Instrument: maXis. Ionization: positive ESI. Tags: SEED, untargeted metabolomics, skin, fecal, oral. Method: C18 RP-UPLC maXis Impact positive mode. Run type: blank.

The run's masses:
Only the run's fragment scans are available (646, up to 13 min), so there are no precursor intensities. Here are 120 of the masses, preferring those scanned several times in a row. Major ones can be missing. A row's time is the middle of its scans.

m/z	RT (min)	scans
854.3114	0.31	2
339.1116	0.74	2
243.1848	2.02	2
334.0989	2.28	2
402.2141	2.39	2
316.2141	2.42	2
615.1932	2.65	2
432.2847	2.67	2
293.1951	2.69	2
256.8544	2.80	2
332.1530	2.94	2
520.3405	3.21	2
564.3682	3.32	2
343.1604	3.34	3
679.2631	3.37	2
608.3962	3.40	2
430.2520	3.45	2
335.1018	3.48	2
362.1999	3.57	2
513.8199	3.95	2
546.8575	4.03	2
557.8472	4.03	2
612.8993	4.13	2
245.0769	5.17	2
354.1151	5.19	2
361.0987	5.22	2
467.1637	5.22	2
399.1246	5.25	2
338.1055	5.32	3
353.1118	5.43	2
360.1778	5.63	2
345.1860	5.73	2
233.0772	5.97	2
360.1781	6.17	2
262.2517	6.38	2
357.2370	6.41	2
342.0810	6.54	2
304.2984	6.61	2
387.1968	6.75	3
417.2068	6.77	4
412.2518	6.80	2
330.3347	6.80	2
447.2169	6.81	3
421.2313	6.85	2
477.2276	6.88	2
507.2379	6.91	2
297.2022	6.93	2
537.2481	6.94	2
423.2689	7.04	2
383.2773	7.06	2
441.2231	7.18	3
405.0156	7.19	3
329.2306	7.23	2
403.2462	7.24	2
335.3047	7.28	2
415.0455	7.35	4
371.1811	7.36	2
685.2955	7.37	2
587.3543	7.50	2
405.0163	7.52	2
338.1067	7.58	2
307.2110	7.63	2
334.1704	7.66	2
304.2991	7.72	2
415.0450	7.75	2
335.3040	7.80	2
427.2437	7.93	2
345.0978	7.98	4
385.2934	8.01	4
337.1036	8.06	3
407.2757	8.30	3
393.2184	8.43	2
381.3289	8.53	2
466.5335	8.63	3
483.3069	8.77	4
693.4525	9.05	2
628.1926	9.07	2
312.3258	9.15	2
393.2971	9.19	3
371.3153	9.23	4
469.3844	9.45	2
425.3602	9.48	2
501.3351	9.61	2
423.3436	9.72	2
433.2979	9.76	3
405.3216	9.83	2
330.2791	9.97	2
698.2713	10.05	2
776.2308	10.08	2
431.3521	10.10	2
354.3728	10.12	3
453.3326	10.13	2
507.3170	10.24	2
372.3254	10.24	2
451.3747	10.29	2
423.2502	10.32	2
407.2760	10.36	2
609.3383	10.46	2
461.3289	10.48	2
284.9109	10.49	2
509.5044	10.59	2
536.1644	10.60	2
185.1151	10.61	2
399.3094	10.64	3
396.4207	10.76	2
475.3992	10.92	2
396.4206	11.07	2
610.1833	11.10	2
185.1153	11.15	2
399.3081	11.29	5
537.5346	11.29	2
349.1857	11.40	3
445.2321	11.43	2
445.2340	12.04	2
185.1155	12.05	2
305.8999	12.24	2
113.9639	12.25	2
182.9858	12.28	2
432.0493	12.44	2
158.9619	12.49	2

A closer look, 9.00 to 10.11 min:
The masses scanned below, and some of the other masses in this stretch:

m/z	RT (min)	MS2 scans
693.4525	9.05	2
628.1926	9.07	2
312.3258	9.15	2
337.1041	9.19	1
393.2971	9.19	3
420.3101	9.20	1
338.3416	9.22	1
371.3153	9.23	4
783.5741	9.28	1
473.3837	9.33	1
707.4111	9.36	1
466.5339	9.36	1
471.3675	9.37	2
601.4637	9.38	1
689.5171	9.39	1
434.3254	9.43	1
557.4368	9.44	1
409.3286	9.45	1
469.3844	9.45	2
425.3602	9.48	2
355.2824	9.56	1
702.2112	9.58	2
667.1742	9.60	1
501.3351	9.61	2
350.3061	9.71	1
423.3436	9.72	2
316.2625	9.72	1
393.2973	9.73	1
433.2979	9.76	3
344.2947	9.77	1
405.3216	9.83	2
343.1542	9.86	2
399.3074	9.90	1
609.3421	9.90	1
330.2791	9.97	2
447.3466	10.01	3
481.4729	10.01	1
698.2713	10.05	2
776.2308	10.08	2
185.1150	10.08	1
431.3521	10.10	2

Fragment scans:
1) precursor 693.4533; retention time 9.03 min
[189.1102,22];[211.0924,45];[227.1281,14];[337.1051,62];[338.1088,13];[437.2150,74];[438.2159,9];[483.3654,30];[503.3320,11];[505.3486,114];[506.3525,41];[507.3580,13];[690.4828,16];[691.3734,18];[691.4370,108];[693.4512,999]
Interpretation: Ion formula probably C37H66NaO10+.
Annotated peaks:
- m/z 211.0924 C9H16NaO4+
- m/z 437.2150 C21H34NaO8+
- m/z 503.3320 C28H48NaO6+ loss of C9H18O4
- m/z 693.4512 precursor

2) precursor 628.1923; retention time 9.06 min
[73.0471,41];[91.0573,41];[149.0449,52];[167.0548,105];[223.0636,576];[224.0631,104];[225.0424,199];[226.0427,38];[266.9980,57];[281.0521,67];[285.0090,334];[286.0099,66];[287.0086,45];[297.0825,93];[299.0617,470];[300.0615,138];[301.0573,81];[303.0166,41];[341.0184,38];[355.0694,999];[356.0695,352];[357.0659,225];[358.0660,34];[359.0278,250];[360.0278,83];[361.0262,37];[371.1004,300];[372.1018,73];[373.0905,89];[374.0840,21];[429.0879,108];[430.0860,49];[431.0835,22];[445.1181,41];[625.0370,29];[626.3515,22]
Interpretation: Reads as siloxane background ion.

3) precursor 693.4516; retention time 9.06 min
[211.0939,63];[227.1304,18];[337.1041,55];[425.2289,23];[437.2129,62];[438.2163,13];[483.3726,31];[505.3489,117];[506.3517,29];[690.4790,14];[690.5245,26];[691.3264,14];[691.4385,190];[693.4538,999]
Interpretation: Ion formula C37H66NaO10+; adduct and structure open. Likely class: Glycerolipids.
Annotated peaks:
- m/z 211.0939 C9H16NaO4+
- m/z 227.1304 C12H19O4+
- m/z 437.2129 C21H34NaO8+
- m/z 483.3726 C28H51O6+
- m/z 693.4538 precursor

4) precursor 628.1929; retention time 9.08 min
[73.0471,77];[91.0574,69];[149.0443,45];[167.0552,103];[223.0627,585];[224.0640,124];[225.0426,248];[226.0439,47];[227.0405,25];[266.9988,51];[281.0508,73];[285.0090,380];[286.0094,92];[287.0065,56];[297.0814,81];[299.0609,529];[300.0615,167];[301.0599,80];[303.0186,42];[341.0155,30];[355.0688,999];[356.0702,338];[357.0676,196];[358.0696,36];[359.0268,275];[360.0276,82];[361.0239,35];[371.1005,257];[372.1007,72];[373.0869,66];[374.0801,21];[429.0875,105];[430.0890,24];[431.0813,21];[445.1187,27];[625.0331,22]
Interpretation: Reads as siloxane background ion.

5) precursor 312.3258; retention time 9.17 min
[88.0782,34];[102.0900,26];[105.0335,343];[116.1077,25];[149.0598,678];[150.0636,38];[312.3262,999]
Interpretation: Ion formula C20H42NO+; adduct and structure open.

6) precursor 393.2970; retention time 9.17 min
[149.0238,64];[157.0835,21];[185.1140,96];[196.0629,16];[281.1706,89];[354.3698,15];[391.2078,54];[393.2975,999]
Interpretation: Ion C22H42NaO4+, likely [M+Na]+ of C22H42O4; structure open. A better scan would help confirm this.
Annotated peaks:
- m/z 157.0835 C6H14NaO3+
- m/z 185.1140 C8H18NaO3+
- m/z 281.1706 C14H26NaO4+ loss of C8H16
- m/z 393.2975 precursor

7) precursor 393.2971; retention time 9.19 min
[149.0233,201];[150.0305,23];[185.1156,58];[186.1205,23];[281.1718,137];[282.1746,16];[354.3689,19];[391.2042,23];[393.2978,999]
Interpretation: Ion C22H42NaO4+, likely [M+Na]+ of C22H42O4; structure open.

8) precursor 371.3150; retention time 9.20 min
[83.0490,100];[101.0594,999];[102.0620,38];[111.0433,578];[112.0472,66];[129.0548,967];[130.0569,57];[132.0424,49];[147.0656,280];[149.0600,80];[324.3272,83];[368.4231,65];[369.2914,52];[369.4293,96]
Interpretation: Elutes with scan 6, and the two masses fit one molecule, C22H42O4, as [M+Na]+ there and [M+H]+ here. Likely Di(2-ethylhexyl) adipate, CCCCC(CC)COC(=O)CCCCC(=O)OCC(CC)CCCC (C22H42O4, [M+H]+).
Annotated peaks:
- m/z 83.0490 C5H7O+
- m/z 101.0594 C5H9O2+
- m/z 111.0433 C6H7O2+
- m/z 129.0548 C6H9O3+
- m/z 147.0656 C6H11O4+
Structure candidates for C22H42O4 [M+H]+, most likely first:
- 0.83 Di(2-ethylhexyl) adipate, CCCCC(CC)COC(=O)CCCCC(=O)OCC(CC)CCCC
- 0.17 something else

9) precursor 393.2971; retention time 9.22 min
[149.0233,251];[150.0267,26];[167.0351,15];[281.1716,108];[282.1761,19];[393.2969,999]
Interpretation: Elutes with scan 8, and together they fit one molecule, C22H42O4, as [M+H]+ there and [M+Na]+ here. Likely Di(2-ethylhexyl) adipate, CCCCC(CC)COC(=O)CCCCC(=O)OCC(CC)CCCC (C22H42O4, [M+Na]+).

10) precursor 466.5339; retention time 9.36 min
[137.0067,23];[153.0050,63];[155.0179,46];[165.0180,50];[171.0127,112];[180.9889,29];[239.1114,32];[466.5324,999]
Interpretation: Ion formula probably C32H68N+. A better scan would help confirm this.

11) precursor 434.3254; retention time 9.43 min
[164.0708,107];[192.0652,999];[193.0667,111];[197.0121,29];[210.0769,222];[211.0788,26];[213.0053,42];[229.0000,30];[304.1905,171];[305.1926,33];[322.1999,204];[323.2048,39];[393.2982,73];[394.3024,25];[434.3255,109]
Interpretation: Ion formula probably C26H44NO4+.
Annotated peaks:
- m/z 164.0708 C9H10NO2+
- m/z 192.0652 C10H10NO3+
- m/z 210.0769 C10H12NO4+
- m/z 304.1905 C18H26NO3+ loss of C8H18O
- m/z 322.1999 C18H28NO4+ loss of C8H16
- m/z 393.2982 C24H41O4+ loss of C2H3N
- m/z 434.3255 precursor

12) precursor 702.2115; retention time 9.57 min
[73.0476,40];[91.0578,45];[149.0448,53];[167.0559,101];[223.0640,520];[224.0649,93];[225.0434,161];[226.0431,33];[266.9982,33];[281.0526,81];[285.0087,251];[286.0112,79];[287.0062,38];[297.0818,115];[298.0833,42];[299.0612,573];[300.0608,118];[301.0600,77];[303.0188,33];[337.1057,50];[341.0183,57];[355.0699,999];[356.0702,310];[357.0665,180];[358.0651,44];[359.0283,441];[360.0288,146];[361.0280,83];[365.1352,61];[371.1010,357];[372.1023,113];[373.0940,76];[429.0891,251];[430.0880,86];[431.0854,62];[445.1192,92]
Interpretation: Reads as siloxane background ion.

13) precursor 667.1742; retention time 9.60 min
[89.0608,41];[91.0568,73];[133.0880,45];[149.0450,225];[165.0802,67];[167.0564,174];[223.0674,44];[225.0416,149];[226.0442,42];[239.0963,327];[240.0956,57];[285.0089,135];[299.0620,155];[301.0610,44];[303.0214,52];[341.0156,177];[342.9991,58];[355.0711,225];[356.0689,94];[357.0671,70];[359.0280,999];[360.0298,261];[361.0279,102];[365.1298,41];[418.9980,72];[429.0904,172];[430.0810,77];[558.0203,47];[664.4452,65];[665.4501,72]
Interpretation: Reads as siloxane background ion.

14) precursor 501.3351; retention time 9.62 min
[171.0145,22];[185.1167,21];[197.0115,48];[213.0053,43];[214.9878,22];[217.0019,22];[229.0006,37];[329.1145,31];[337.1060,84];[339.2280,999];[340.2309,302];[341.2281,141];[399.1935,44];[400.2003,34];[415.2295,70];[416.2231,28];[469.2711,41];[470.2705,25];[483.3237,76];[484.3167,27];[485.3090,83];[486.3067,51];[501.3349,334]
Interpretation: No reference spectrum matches. Ranked ion formulas (unconfirmed): C26H49N2O5S+ 0.42.

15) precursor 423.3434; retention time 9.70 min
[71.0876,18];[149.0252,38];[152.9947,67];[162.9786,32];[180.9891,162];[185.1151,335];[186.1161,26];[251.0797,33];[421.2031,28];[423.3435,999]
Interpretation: Ion formula probably C24H48NaO4+.
Annotated peaks:
- m/z 185.1151 C8H18NaO3+
- m/z 423.3435 precursor
Structure candidates for C24H48O4 [M+Na]+, most likely first:
- 0.12 2-(2-butoxyethoxy)ethyl hexadecanoate, CCCCCCCCCCCCCCCC(=O)OCCOCCOCCCC
- 0.88 something else

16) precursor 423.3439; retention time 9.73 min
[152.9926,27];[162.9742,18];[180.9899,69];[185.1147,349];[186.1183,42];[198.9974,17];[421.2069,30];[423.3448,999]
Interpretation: Ion formula probably C24H48NaO4+.
Annotated peaks:
- m/z 185.1147 C8H18NaO3+
- m/z 423.3448 precursor
Structure candidates for C24H48O4 [M+Na]+, most likely first:
- 0.12 2-(2-butoxyethoxy)ethyl hexadecanoate, CCCCCCCCCCCCCCCC(=O)OCCOCCOCCCC
- 0.88 something else

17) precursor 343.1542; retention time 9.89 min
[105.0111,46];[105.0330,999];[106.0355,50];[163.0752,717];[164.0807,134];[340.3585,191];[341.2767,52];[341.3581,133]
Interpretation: Tentatively Di(propylene glycol) dibenzoate, CC(COCC(C)OC(=O)c1ccccc1)OC(=O)c1ccccc1 (C20H22O5, [M+H]+). Likely class: Benzene and substituted derivatives.
Annotated peaks:
- m/z 105.0330 C7H5O+
- m/z 163.0752 C10H11O2+ loss of C10H12O3
Structure candidates for C20H22O5 [M+H]+, most likely first:
- 0.59 Di(propylene glycol) dibenzoate, CC(COCC(C)OC(=O)c1ccccc1)OC(=O)c1ccccc1
- 0.11 2-(2-benzoyloxypropoxy)propyl benzoate, CC(COC(=O)c1ccccc1)OCC(C)OC(=O)c1ccccc1
- 0.10 3-(3-benzoyloxypropoxy)propyl benzoate, O=C(OCCCOCCCOC(=O)c1ccccc1)c1ccccc1
- 0.09 2-(1-benzoyloxypropan-2-yloxy)propyl benzoate, CC(COC(=O)c1ccccc1)OC(C)COC(=O)c1ccccc1
- 0.11 something else

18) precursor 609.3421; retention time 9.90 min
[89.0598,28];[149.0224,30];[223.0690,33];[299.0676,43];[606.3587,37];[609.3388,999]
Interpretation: Ion formula probably C34H50NaO8+. A better scan would help confirm this.

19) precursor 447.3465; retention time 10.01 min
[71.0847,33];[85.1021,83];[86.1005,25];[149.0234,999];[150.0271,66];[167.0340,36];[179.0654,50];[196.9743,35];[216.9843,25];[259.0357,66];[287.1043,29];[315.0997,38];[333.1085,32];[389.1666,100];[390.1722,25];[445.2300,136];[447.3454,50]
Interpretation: Ion C28H47O4+, likely [M+H]+ of C28H46O4; structure open.
Annotated peaks:
- m/z 85.1021 C6H13+
- m/z 149.0234 C8H5O3+
- m/z 447.3454 precursor

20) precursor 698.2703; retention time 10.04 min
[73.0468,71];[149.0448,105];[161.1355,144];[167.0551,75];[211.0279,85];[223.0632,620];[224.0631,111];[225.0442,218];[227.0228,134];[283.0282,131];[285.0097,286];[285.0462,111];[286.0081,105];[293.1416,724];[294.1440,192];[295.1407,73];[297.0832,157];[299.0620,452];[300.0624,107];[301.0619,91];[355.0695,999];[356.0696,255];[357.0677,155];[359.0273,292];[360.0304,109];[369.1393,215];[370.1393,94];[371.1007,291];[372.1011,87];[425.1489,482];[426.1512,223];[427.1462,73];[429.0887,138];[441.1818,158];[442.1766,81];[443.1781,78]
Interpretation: Reads as siloxane background ion.

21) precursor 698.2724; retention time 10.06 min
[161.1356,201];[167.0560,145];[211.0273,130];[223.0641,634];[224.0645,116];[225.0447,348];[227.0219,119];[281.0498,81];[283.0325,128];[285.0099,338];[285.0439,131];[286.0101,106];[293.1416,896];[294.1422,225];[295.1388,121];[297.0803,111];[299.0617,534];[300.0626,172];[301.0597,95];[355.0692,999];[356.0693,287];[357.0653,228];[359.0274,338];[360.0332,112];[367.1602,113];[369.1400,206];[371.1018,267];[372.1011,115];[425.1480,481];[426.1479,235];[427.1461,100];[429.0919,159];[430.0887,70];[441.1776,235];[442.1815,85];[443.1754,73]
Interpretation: Reads as siloxane background ion.

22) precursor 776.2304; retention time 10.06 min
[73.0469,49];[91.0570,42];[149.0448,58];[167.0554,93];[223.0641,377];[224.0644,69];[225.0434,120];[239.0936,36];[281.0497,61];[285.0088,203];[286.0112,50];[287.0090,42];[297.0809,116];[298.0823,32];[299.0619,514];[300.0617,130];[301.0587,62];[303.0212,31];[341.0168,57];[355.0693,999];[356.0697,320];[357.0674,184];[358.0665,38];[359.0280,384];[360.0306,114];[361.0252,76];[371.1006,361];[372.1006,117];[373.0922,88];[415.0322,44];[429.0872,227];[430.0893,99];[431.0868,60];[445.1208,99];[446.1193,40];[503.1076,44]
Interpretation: Reads as siloxane background ion.

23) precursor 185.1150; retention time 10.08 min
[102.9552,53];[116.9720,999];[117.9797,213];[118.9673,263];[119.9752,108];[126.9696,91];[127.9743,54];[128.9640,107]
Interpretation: Reads as inorganic or metal-containing ion.

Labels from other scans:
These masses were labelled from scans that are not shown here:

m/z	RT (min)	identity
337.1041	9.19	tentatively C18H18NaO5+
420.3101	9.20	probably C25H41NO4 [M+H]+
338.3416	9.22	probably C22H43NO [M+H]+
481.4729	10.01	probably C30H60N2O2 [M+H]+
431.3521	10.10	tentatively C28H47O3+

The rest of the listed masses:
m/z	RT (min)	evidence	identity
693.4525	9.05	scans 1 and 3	tentatively C37H66NaO10+
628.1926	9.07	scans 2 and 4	probably a siloxane background ion
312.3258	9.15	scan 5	probably C20H42NO+
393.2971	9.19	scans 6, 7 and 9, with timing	probably [M+Na]+ of the molecule that gives 371.3153 (likely Di(2-ethylhexyl) adipate), usually a lab contaminant
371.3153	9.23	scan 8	likely Di(2-ethylhexyl) adipate, C22H42O4 [M+H]+, usually a lab contaminant
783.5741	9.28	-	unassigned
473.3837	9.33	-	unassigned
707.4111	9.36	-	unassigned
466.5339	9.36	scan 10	tentatively C32H68N+
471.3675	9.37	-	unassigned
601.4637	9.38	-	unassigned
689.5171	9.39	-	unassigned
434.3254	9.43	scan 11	tentatively C26H44NO4+
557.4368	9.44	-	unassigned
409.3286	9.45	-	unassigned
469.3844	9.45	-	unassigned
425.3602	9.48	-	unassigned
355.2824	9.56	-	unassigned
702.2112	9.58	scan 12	probably a siloxane background ion
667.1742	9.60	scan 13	probably a siloxane background ion
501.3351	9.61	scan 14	unassigned
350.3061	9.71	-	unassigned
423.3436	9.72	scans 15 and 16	tentatively C24H48NaO4+
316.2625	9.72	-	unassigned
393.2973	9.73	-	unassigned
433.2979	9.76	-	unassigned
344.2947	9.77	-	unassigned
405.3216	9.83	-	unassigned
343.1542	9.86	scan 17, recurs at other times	tentatively Di(propylene glycol) dibenzoate, C20H22O5 [M+H]+, usually a lab contaminant (perhaps background, or a peak's tail)
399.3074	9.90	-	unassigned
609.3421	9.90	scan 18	tentatively C34H50NaO8+
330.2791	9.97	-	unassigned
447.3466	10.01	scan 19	probably C28H46O4 [M+H]+
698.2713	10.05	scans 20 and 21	probably a siloxane background ion
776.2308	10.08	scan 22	probably a siloxane background ion
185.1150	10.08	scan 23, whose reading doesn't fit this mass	unassigned

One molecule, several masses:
- At 9.23 min, 2 masses probably come from one molecule, likely Di(2-ethylhexyl) adipate (C22H42O4), usually a lab contaminant: 371.3153 [M+H]+ and 393.2971 [M+Na]+.